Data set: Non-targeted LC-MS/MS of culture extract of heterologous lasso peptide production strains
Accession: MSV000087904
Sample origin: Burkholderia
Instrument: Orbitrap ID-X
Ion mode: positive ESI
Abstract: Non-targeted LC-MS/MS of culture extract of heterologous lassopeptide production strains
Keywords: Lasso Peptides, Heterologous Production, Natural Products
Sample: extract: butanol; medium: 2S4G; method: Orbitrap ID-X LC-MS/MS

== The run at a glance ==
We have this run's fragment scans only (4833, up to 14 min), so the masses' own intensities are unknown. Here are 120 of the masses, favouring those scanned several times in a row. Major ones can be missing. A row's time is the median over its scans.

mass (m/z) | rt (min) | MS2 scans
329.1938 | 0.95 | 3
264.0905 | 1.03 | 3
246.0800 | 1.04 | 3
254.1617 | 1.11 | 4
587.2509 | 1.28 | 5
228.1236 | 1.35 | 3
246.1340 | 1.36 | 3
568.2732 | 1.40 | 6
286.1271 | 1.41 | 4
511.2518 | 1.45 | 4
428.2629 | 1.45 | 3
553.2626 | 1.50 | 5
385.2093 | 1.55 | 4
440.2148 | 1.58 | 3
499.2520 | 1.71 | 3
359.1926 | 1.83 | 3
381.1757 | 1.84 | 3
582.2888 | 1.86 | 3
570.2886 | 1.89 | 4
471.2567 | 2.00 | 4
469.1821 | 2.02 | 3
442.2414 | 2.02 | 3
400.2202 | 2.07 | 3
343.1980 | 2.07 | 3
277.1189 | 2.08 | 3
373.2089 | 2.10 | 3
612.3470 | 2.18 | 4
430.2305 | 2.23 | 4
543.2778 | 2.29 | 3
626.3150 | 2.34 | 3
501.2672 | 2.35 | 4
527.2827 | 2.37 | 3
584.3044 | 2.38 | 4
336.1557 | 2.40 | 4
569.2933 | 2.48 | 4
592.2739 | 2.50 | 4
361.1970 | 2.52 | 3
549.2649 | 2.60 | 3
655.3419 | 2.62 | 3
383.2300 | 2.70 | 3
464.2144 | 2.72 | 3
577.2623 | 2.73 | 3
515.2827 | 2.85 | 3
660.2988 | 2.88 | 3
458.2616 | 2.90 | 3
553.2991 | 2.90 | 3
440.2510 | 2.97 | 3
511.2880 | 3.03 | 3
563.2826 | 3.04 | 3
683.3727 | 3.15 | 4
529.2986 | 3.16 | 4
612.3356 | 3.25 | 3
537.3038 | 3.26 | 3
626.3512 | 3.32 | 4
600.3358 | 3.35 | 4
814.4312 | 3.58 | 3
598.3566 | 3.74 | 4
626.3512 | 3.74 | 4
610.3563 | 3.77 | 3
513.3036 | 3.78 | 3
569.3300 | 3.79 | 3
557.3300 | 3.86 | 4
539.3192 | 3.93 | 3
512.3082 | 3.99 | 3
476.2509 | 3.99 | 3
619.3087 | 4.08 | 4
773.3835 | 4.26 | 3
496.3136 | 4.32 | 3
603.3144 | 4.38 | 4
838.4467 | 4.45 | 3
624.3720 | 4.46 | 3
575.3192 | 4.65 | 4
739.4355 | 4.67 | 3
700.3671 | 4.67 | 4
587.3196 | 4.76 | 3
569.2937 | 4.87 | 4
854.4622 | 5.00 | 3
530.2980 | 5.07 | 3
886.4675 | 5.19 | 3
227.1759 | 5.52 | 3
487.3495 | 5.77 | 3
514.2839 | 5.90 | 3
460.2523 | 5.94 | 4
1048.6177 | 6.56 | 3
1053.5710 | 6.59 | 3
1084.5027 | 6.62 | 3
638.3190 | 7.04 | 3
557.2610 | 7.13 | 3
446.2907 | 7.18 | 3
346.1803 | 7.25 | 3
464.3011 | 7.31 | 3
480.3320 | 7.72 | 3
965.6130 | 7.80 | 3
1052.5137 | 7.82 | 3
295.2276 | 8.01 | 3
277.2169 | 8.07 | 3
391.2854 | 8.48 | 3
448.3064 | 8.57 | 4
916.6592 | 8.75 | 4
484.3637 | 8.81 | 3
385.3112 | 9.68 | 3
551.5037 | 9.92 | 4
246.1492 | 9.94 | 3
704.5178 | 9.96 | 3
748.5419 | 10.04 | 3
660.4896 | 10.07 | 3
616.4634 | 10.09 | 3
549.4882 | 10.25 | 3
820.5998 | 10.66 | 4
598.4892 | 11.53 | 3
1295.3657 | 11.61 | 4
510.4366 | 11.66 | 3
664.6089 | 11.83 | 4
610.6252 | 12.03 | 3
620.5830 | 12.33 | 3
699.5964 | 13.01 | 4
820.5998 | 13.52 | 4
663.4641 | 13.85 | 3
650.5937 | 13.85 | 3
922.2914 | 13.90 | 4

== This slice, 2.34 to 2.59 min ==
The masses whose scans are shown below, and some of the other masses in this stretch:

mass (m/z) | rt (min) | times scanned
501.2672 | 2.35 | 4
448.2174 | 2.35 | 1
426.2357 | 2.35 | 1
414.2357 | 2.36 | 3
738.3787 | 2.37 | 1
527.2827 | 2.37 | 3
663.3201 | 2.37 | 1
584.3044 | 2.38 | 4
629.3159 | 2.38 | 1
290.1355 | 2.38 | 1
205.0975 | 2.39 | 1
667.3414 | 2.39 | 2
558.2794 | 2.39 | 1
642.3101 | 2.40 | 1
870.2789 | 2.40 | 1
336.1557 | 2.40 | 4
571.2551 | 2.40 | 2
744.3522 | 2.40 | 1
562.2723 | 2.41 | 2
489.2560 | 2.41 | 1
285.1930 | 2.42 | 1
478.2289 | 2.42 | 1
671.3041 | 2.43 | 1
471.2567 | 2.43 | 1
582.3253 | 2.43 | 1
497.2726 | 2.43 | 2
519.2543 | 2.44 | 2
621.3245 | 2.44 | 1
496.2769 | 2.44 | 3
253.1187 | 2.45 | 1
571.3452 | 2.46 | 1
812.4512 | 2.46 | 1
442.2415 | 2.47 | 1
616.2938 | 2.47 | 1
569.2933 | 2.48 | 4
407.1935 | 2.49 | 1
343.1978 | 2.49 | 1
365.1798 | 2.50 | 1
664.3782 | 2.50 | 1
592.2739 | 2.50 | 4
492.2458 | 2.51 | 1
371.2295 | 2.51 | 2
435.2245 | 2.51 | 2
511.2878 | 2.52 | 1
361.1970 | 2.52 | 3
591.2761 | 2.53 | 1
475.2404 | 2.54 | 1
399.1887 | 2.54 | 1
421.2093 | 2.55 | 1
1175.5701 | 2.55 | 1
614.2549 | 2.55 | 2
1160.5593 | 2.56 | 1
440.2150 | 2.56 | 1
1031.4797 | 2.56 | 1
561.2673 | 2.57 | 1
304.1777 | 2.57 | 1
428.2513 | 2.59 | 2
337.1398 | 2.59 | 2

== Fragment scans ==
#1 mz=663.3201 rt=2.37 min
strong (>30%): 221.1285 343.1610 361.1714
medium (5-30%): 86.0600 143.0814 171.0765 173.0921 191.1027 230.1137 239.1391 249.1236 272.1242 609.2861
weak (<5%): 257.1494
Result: Small ions: 173.0921 C7H13N2O3+, 171.0765 C7H11N2O3+, 143.0814 C6H11N2O2+, 86.0600 C4H8NO+.

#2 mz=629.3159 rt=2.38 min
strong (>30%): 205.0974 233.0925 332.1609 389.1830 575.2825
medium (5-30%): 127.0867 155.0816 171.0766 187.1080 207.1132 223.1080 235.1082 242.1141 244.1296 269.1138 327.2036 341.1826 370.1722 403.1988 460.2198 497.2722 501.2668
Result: Losses from the precursor: 3 H2O to 575.2825. Small ions: 171.0766 C7H11N2O3+, 155.0816 C7H11N2O2+, 127.0867 C6H11N2O+.

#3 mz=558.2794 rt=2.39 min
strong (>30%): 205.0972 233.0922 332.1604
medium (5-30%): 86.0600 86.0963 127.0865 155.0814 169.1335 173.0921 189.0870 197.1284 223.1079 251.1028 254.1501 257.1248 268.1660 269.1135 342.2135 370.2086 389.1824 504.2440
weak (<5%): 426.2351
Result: Small ions: 173.0921 C7H13N2O3+, 169.1335 C9H17N2O+, 155.0814 C7H11N2O2+, 127.0865 C6H11N2O+, 86.0963 C5H12N+, 86.0600 C4H8NO+.

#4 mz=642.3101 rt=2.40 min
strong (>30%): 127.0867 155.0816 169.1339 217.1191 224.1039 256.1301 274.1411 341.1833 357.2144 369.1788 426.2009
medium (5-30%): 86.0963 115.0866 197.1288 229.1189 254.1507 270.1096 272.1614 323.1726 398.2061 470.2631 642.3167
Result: Likely formula C27H43N7O11 ([M+H]+, ion C27H44N7O11+). Estimated probability 0.80.
Annotated peaks:
  86.0963 = C5H12N+
  115.0866 = C5H11N2O+
  127.0867 = C6H11N2O+
  155.0816 = C7H11N2O2+
  169.1339 = C9H17N2O+
  197.1288 = C10H17N2O2+
  224.1039 = C10H14N3O3+
  254.1507 = C12H20N3O3+
  274.1411 = C12H16N7O+
  357.2144 = C16H29N4O5+
  426.2009 = C20H30N2O8+•
  642.3167 = precursor

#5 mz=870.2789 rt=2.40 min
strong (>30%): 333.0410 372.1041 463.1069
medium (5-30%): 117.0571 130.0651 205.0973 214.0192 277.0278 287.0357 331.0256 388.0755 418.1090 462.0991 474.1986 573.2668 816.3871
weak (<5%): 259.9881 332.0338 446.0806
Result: Tentative composition C33H49KN7O18+. Another ion of the same compound would help confirm this. Estimated probability 0.63.
Annotated peaks:
  117.0571 = C8H7N+•
  130.0651 = C9H8N+
  205.0973 = C11H13N2O2+
  214.0192 = C4H8NO9+

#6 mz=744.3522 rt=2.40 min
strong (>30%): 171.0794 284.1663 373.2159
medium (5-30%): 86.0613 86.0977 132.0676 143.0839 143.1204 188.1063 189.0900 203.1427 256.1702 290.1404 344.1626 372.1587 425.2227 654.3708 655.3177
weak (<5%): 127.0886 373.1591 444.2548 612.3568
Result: Tentative composition C30H50N9O13+. Estimated probability 0.58.
Annotated peaks:
  132.0676 = C8H8N2+•
  171.0794 = C10H9N3+•
  188.1063 = C12H14NO+
  203.1427 = C14H19O+
  256.1702 = C17H22NO+
  290.1404 = C17H16N5+
  655.3177 = C28H45N7O11+•

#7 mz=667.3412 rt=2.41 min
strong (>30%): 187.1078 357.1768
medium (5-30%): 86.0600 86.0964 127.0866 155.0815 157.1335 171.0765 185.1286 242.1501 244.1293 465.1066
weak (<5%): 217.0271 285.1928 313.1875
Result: Likely formula C29H46N8O10 ([M+H]+, ion C29H47N8O10+). Estimated probability 0.90. Likely class: Polypeptides. A better scan would help confirm this.
Annotated peaks:
  86.0600 = C4H8NO+
  86.0964 = C5H12N+
  127.0866 = C6H11N2O+
  155.0815 = C7H11N2O2+
  157.1335 = C8H17N2O+
  171.0765 = C7H11N2O3+
  185.1286 = C9H17N2O2+
  187.1078 = C8H15N2O3+
  242.1501 = C11H20N3O3+
  244.1293 = C10H18N3O4+
  285.1928 = C13H25N4O3+

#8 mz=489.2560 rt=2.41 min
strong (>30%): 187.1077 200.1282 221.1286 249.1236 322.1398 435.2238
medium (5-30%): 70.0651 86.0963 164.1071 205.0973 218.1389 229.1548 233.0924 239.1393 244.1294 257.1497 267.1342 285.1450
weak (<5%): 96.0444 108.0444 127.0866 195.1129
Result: Likely formula C21H36N4O9 ([M+H]+, ion C21H37N4O9+). A better scan would help confirm this. Estimated probability 0.76.
Annotated peaks:
  70.0651 = C4H8N+
  86.0963 = C5H12N+
  96.0444 = C5H6NO+
  108.0444 = C6H6NO+
  127.0866 = C6H11N2O+
  164.1071 = C10H14NO+
  187.1077 = C8H15N2O3+
  195.1129 = C10H15N2O2+
  200.1282 = C10H18NO3+
  205.0973 = C11H13N2O2+
  218.1389 = C10H20NO4+
  221.1286 = C12H17N2O2+
  229.1548 = C11H21N2O3+
  233.0924 = C12H13N2O3+
  239.1393 = C12H19N2O3+
  244.1294 = C10H18N3O4+
  249.1236 = C13H17N2O3+
  257.1497 = C12H21N2O4+
  267.1342 = C13H19N2O4+
  285.1450 = C13H21N2O5+
  435.2238 = C21H31N4O6+

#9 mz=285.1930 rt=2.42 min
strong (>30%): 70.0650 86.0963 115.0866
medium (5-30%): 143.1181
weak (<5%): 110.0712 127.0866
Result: Tentative composition C13H25N4O3+. Estimated probability 0.55.
Annotated peaks:
  70.0650 = C4H8N+
  86.0963 = C5H12N+
  110.0712 = C5H8N3+
  115.0866 = C5H11N2O+
  127.0866 = C6H11N2O+
  143.1181 = C7H15N2O+

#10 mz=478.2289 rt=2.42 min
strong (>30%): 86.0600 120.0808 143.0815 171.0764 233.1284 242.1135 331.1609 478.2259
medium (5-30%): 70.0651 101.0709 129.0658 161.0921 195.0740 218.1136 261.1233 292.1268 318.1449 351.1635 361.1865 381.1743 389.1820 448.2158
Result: Small ions: 171.0764 C7H11N2O3+, 161.0921 C6H13N2O3+, 143.0815 C6H11N2O2+, 129.0658 C5H9N2O2+, 120.0808 C8H10N+, 101.0709 C4H9N2O+, 86.0600 C4H8NO+, 70.0651 C4H8N+.

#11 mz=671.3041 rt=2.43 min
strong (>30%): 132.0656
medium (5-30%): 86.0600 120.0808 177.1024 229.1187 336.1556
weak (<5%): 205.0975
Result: Likely formula C16H21N3O5 ([2M+H]+, ion C32H43N6O10+). Estimated probability 0.86. Likely class: Carboxylic acids and derivatives. Another ion of the same compound would help confirm this.
Annotated peaks:
  86.0600 = C4H8NO+
  120.0808 = C8H10N+
  132.0656 = C5H10NO3+
  177.1024 = C10H13N2O+
  205.0975 = C11H13N2O2+
  229.1187 = C10H17N2O4+
  336.1556 = C16H22N3O5+

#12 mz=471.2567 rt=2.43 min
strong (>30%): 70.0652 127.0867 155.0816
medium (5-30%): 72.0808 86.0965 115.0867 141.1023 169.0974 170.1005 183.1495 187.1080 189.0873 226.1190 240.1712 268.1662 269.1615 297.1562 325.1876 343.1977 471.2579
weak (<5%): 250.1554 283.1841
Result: Likely formula C20H34N6O7 ([M+H]+, ion C20H35N6O7+). Estimated probability 0.80. Likely class: Polypeptides.
Annotated peaks:
  70.0652 = C4H8N+
  72.0808 = C4H10N+
  86.0965 = C5H12N+
  115.0867 = C5H11N2O+
  127.0867 = C6H11N2O+
  141.1023 = C7H13N2O+
  155.0816 = C7H11N2O2+
  169.0974 = C8H13N2O2+
  183.1495 = C10H19N2O+
  187.1080 = C8H15N2O3+
  189.0873 = C7H13N2O4+
  226.1190 = C10H16N3O3+
  240.1712 = C12H22N3O2+
  250.1554 = C13H20N3O2+
  268.1662 = C13H22N3O3+
  269.1615 = C12H21N4O3+
  297.1562 = C13H21N4O4+
  325.1876 = C15H25N4O4+
  343.1977 = C15H27N4O5+
  471.2579 = precursor

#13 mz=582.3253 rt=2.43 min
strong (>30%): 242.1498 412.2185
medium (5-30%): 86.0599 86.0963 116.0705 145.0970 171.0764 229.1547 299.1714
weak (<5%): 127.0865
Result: Small ions: 171.0764 C7H11N2O3+, 145.0970 C6H13N2O2+, 116.0705 C5H10NO2+, 86.0963 C5H12N+, 86.0599 C4H8NO+.

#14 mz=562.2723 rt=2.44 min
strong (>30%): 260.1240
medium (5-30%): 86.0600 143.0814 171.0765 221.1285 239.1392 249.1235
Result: Composition C23H40N5O11+; not identified further. Estimated probability 0.93. Likely class: Carboxylic acids and derivatives. A better scan would help confirm this.
Annotated peaks:
  86.0600 = C4H8NO+
  143.0814 = C6H11N2O2+
  171.0765 = C7H11N2O3+
  221.1285 = C12H17N2O2+
  239.1392 = C12H19N2O3+
  249.1235 = C13H17N2O3+
  260.1240 = C10H18N3O5+

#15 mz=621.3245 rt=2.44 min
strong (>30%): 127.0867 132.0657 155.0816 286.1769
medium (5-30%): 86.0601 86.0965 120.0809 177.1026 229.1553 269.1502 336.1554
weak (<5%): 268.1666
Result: Small ions: 155.0816 C7H11N2O2+, 132.0657 C5H10NO3+, 127.0867 C6H11N2O+, 120.0809 C8H10N+, 86.0965 C5H12N+, 86.0601 C4H8NO+.

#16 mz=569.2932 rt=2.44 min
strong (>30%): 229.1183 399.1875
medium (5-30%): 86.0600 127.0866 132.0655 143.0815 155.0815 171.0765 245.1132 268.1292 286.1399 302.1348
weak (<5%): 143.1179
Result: Likely formula C25H40N6O9 ([M+H]+, ion C25H41N6O9+). Estimated probability 0.90.
Annotated peaks:
  86.0600 = C4H8NO+
  127.0866 = C6H11N2O+
  132.0655 = C5H10NO3+
  143.0815 = C6H11N2O2+
  143.1179 = C7H15N2O+
  155.0815 = C7H11N2O2+
  171.0765 = C7H11N2O3+
  229.1183 = C10H17N2O4+
  245.1132 = C10H17N2O5+
  268.1292 = C12H18N3O4+
  286.1399 = C12H20N3O5+
  302.1348 = C12H20N3O6+
  399.1875 = C17H27N4O7+
Candidates for C25H40N6O9 [M+H]+, with the chance of each:
  CC(C)CC(NC(=O)CN)C(=O)N1CC(O)CC1C(=O)NCC(=O)N1CCCC1C(=O)N1CC(O)CC1C(=O)O (in silico): 8%
  CCC(C)C(NC(=O)CN)C(=O)N1CC(O)CC1C(=O)NCC(=O)N1CCCC1C(=O)N1CC(O)CC1C(=O)O (in silico): 3%
  not listed: 89%

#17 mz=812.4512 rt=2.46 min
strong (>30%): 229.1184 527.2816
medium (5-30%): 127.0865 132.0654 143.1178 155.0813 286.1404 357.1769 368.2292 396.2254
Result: Small ions: 155.0813 C7H11N2O2+, 143.1178 C7H15N2O+, 132.0654 C5H10NO3+, 127.0865 C6H11N2O+.

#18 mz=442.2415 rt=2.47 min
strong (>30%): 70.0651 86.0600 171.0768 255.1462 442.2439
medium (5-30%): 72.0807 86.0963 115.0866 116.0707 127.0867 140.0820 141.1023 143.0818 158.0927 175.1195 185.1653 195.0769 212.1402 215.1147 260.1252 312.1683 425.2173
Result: Small ions: 171.0768 C7H11N2O3+, 158.0927 C6H12N3O2+, 143.0818 C6H11N2O2+, 141.1023 C7H13N2O+, 140.0820 C6H10N3O+, 127.0867 C6H11N2O+, 116.0707 C5H10NO2+, 115.0866 C5H11N2O+, 86.0963 C5H12N+, 86.0600 C4H8NO+, 72.0807 C4H10N+, 70.0651 C4H8N+.

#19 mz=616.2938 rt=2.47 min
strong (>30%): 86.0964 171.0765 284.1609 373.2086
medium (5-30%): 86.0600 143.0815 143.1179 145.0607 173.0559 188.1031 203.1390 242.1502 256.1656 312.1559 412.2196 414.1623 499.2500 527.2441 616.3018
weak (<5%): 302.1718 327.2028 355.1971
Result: Likely formula C25H41N7O11 ([M+H]+, ion C25H42N7O11+). A better scan would help confirm this. Estimated probability 0.90.
Annotated peaks:
  86.0600 = C4H8NO+
  86.0964 = C5H12N+
  143.0815 = C6H11N2O2+
  143.1179 = C7H15N2O+
  145.0607 = C5H9N2O3+
  171.0765 = C7H11N2O3+
  173.0559 = C6H9N2O4+
  188.1031 = C7H14N3O3+
  203.1390 = C9H19N2O3+
  242.1502 = C11H20N3O3+
  256.1656 = C12H22N3O3+
  414.1623 = C16H24N5O8+
  499.2500 = C21H35N6O8+
  527.2441 = C22H35N6O9+

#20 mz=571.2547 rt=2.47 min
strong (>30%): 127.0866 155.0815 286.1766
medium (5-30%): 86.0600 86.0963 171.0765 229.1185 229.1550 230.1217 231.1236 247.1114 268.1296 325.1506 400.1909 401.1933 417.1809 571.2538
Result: Likely formula C24H38N6O8S ([M+H]+, ion C24H39N6O8S+). Estimated probability 0.85. Likely class: Polypeptides.
Annotated peaks:
  86.0600 = C4H8NO+
  86.0963 = C5H12N+
  127.0866 = C6H11N2O+
  155.0815 = C7H11N2O2+
  171.0765 = C7H11N2O3+
  229.1185 = C10H17N2O4+
  229.1550 = C11H21N2O3+
  230.1217 = C11H20NO2S+
  268.1296 = C12H18N3O4+
  286.1766 = C13H24N3O4+
  325.1506 = C14H21N4O5+
  400.1909 = C18H30N3O5S+
  417.1809 = C17H29N4O6S+
  571.2538 = precursor

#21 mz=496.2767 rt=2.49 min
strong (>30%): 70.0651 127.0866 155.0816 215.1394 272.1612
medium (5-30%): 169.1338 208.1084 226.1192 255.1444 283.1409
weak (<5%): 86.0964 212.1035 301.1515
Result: Tentative composition C23H38N5O7+. Another ion of the same compound would help confirm this. Estimated probability 0.63.
Annotated peaks:
  70.0651 = C4H8N+
  86.0964 = C5H12N+
  127.0866 = C6H11N2O+
  155.0816 = C7H11N2O2+
  169.1338 = C9H17N2O+
  208.1084 = C10H14N3O2+
  212.1035 = C9H14N3O3+
  215.1394 = C10H19N2O3+
  226.1192 = C10H16N3O3+
  272.1612 = C12H22N3O4+
  283.1409 = C12H19N4O4+
  301.1515 = C12H21N4O5+

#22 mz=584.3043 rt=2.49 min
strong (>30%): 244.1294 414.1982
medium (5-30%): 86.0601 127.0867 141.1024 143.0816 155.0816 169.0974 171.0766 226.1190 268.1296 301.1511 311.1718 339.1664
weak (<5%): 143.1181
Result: Tentative composition C25H42N7O9+. Estimated probability 0.64.
Annotated peaks:
  86.0601 = C4H8NO+
  127.0867 = C6H11N2O+
  141.1024 = C7H13N2O+
  143.0816 = C6H11N2O2+
  143.1181 = C7H15N2O+
  155.0816 = C7H11N2O2+
  169.0974 = C8H13N2O2+
  171.0766 = C7H11N2O3+
  226.1190 = C10H16N3O3+
  244.1294 = C10H18N3O4+
  301.1511 = C12H21N4O5+
  311.1718 = C14H23N4O4+
  414.1982 = C17H28N5O7+

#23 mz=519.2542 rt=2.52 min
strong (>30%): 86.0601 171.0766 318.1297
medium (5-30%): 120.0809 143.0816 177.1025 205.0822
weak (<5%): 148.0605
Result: Likely formula C22H36N6O7 ([M+Na]+, ion C22H36N6NaO7+). Estimated probability 0.84. Likely class: Polypeptides. A better scan would help confirm this.
Annotated peaks:
  86.0601 = C4H8NO+
  120.0809 = C8H10N+
  143.0816 = C6H11N2O2+
  148.0605 = C5H10NO4+
  171.0766 = C7H11N2O3+
  177.1025 = C10H13N2O+
  205.0822 = C7H13N2O5+
  318.1297 = C12H20N3O7+
Candidates for C22H36N6O7 [M+Na]+, with the chance of each:
  CC(NC(=O)C1CCCN1C(=O)CNC(=O)C(NC(=O)C1CCCN1C(=O)CN)C(C)C)C(=O)O: 31%
  not listed: 69%

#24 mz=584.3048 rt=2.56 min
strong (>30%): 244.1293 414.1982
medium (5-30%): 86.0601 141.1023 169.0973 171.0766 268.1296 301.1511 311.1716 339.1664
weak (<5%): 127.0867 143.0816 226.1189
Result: Tentative composition C25H42N7O9+. Estimated probability 0.64.
Annotated peaks:
  86.0601 = C4H8NO+
  127.0867 = C6H11N2O+
  141.1023 = C7H13N2O+
  143.0816 = C6H11N2O2+
  169.0973 = C8H13N2O2+
  171.0766 = C7H11N2O3+
  226.1189 = C10H16N3O3+
  244.1293 = C10H18N3O4+
  301.1511 = C12H21N4O5+
  311.1716 = C14H23N4O4+
  414.1982 = C17H28N5O7+

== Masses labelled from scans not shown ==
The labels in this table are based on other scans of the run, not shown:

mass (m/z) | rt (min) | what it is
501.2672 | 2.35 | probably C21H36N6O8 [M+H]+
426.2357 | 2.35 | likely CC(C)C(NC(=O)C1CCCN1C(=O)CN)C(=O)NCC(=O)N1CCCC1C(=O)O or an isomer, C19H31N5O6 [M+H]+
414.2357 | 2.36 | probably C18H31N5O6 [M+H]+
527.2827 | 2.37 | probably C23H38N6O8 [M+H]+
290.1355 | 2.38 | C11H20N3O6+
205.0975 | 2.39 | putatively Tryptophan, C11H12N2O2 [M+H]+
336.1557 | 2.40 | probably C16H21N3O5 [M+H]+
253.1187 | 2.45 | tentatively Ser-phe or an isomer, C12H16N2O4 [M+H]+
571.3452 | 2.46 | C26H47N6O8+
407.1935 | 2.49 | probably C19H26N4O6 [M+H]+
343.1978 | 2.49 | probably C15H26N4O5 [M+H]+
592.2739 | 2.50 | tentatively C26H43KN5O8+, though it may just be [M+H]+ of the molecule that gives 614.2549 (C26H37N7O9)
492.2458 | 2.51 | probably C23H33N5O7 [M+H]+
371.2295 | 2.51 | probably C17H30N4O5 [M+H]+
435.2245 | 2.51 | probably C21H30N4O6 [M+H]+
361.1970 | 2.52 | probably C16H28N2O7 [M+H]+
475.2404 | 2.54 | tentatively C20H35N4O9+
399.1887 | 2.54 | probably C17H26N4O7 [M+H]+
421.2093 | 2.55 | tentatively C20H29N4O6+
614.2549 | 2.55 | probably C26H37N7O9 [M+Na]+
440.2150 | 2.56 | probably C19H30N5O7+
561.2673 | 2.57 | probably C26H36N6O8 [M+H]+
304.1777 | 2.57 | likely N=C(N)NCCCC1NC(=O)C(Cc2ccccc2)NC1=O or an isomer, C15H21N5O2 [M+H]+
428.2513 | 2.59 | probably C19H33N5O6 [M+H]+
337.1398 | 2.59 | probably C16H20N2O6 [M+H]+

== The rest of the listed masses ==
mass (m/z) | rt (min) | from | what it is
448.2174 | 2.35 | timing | probably [M+Na]+ of the molecule that gives 426.2357 (C19H31N5O6)
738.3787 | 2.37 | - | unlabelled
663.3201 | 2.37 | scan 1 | unlabelled
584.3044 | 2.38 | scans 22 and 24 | tentatively C25H42N7O9+
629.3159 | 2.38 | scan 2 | unlabelled
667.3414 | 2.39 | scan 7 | probably C29H46N8O10 [M+H]+
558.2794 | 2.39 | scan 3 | unlabelled
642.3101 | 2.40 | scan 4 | probably C27H43N7O11 [M+H]+
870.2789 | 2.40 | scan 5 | tentatively C33H49KN7O18+
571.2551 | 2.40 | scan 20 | probably C24H38N6O8S [M+H]+
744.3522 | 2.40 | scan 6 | tentatively C30H50N9O13+
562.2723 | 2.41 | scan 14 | probably C23H40N5O11+
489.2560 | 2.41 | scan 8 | probably C21H36N4O9 [M+H]+
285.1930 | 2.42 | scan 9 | tentatively C13H25N4O3+
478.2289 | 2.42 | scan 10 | unlabelled
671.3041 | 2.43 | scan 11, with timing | probably [2M+H]+ of the molecule that gives 336.1557 (C16H21N3O5)
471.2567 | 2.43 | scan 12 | probably C20H34N6O7 [M+H]+
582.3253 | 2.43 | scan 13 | unlabelled
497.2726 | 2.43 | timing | probably [M+H]+ of the molecule that gives 519.2543 (C22H36N6O7)
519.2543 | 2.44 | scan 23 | probably C22H36N6O7 [M+Na]+
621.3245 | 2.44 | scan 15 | unlabelled
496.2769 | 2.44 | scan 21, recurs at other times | tentatively C23H38N5O7+ (perhaps background, or a peak's tail)
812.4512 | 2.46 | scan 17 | unlabelled
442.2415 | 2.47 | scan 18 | unlabelled
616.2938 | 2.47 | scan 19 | probably C25H41N7O11 [M+H]+
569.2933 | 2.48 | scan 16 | probably C25H40N6O9 [M+H]+
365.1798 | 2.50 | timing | probably [M+Na]+ of the molecule that gives 343.1978 (C15H26N4O5)
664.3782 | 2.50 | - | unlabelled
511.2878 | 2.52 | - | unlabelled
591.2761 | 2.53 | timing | probably [M+Na]+ of the molecule that gives 569.2933 (C25H40N6O9)
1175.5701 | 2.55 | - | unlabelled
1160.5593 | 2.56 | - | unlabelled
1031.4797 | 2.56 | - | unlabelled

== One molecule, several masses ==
- At 2.35 min, 2 masses probably come from one molecule, likely CC(C)C(NC(=O)C1CCCN1C(=O)CN)C(=O)NCC(=O)N1CCCC1C(=O)O or an isomer (C19H31N5O6): 426.2357 [M+H]+ and 448.2174 [M+Na]+.
- At 2.40 min, 2 masses probably come from one molecule, C16H21N3O5: 336.1557 [M+H]+ and 671.3041 [2M+H]+.
- At 2.44 min, 2 masses probably come from one molecule, C22H36N6O7: 519.2543 [M+Na]+ and 497.2726 [M+H]+.
- At 2.48 min, 2 masses probably come from one molecule, C25H40N6O9: 569.2933 [M+H]+ and 591.2761 [M+Na]+.
- At 2.49 min, 2 masses probably come from one molecule, C15H26N4O5: 343.1978 [M+H]+ and 365.1798 [M+Na]+.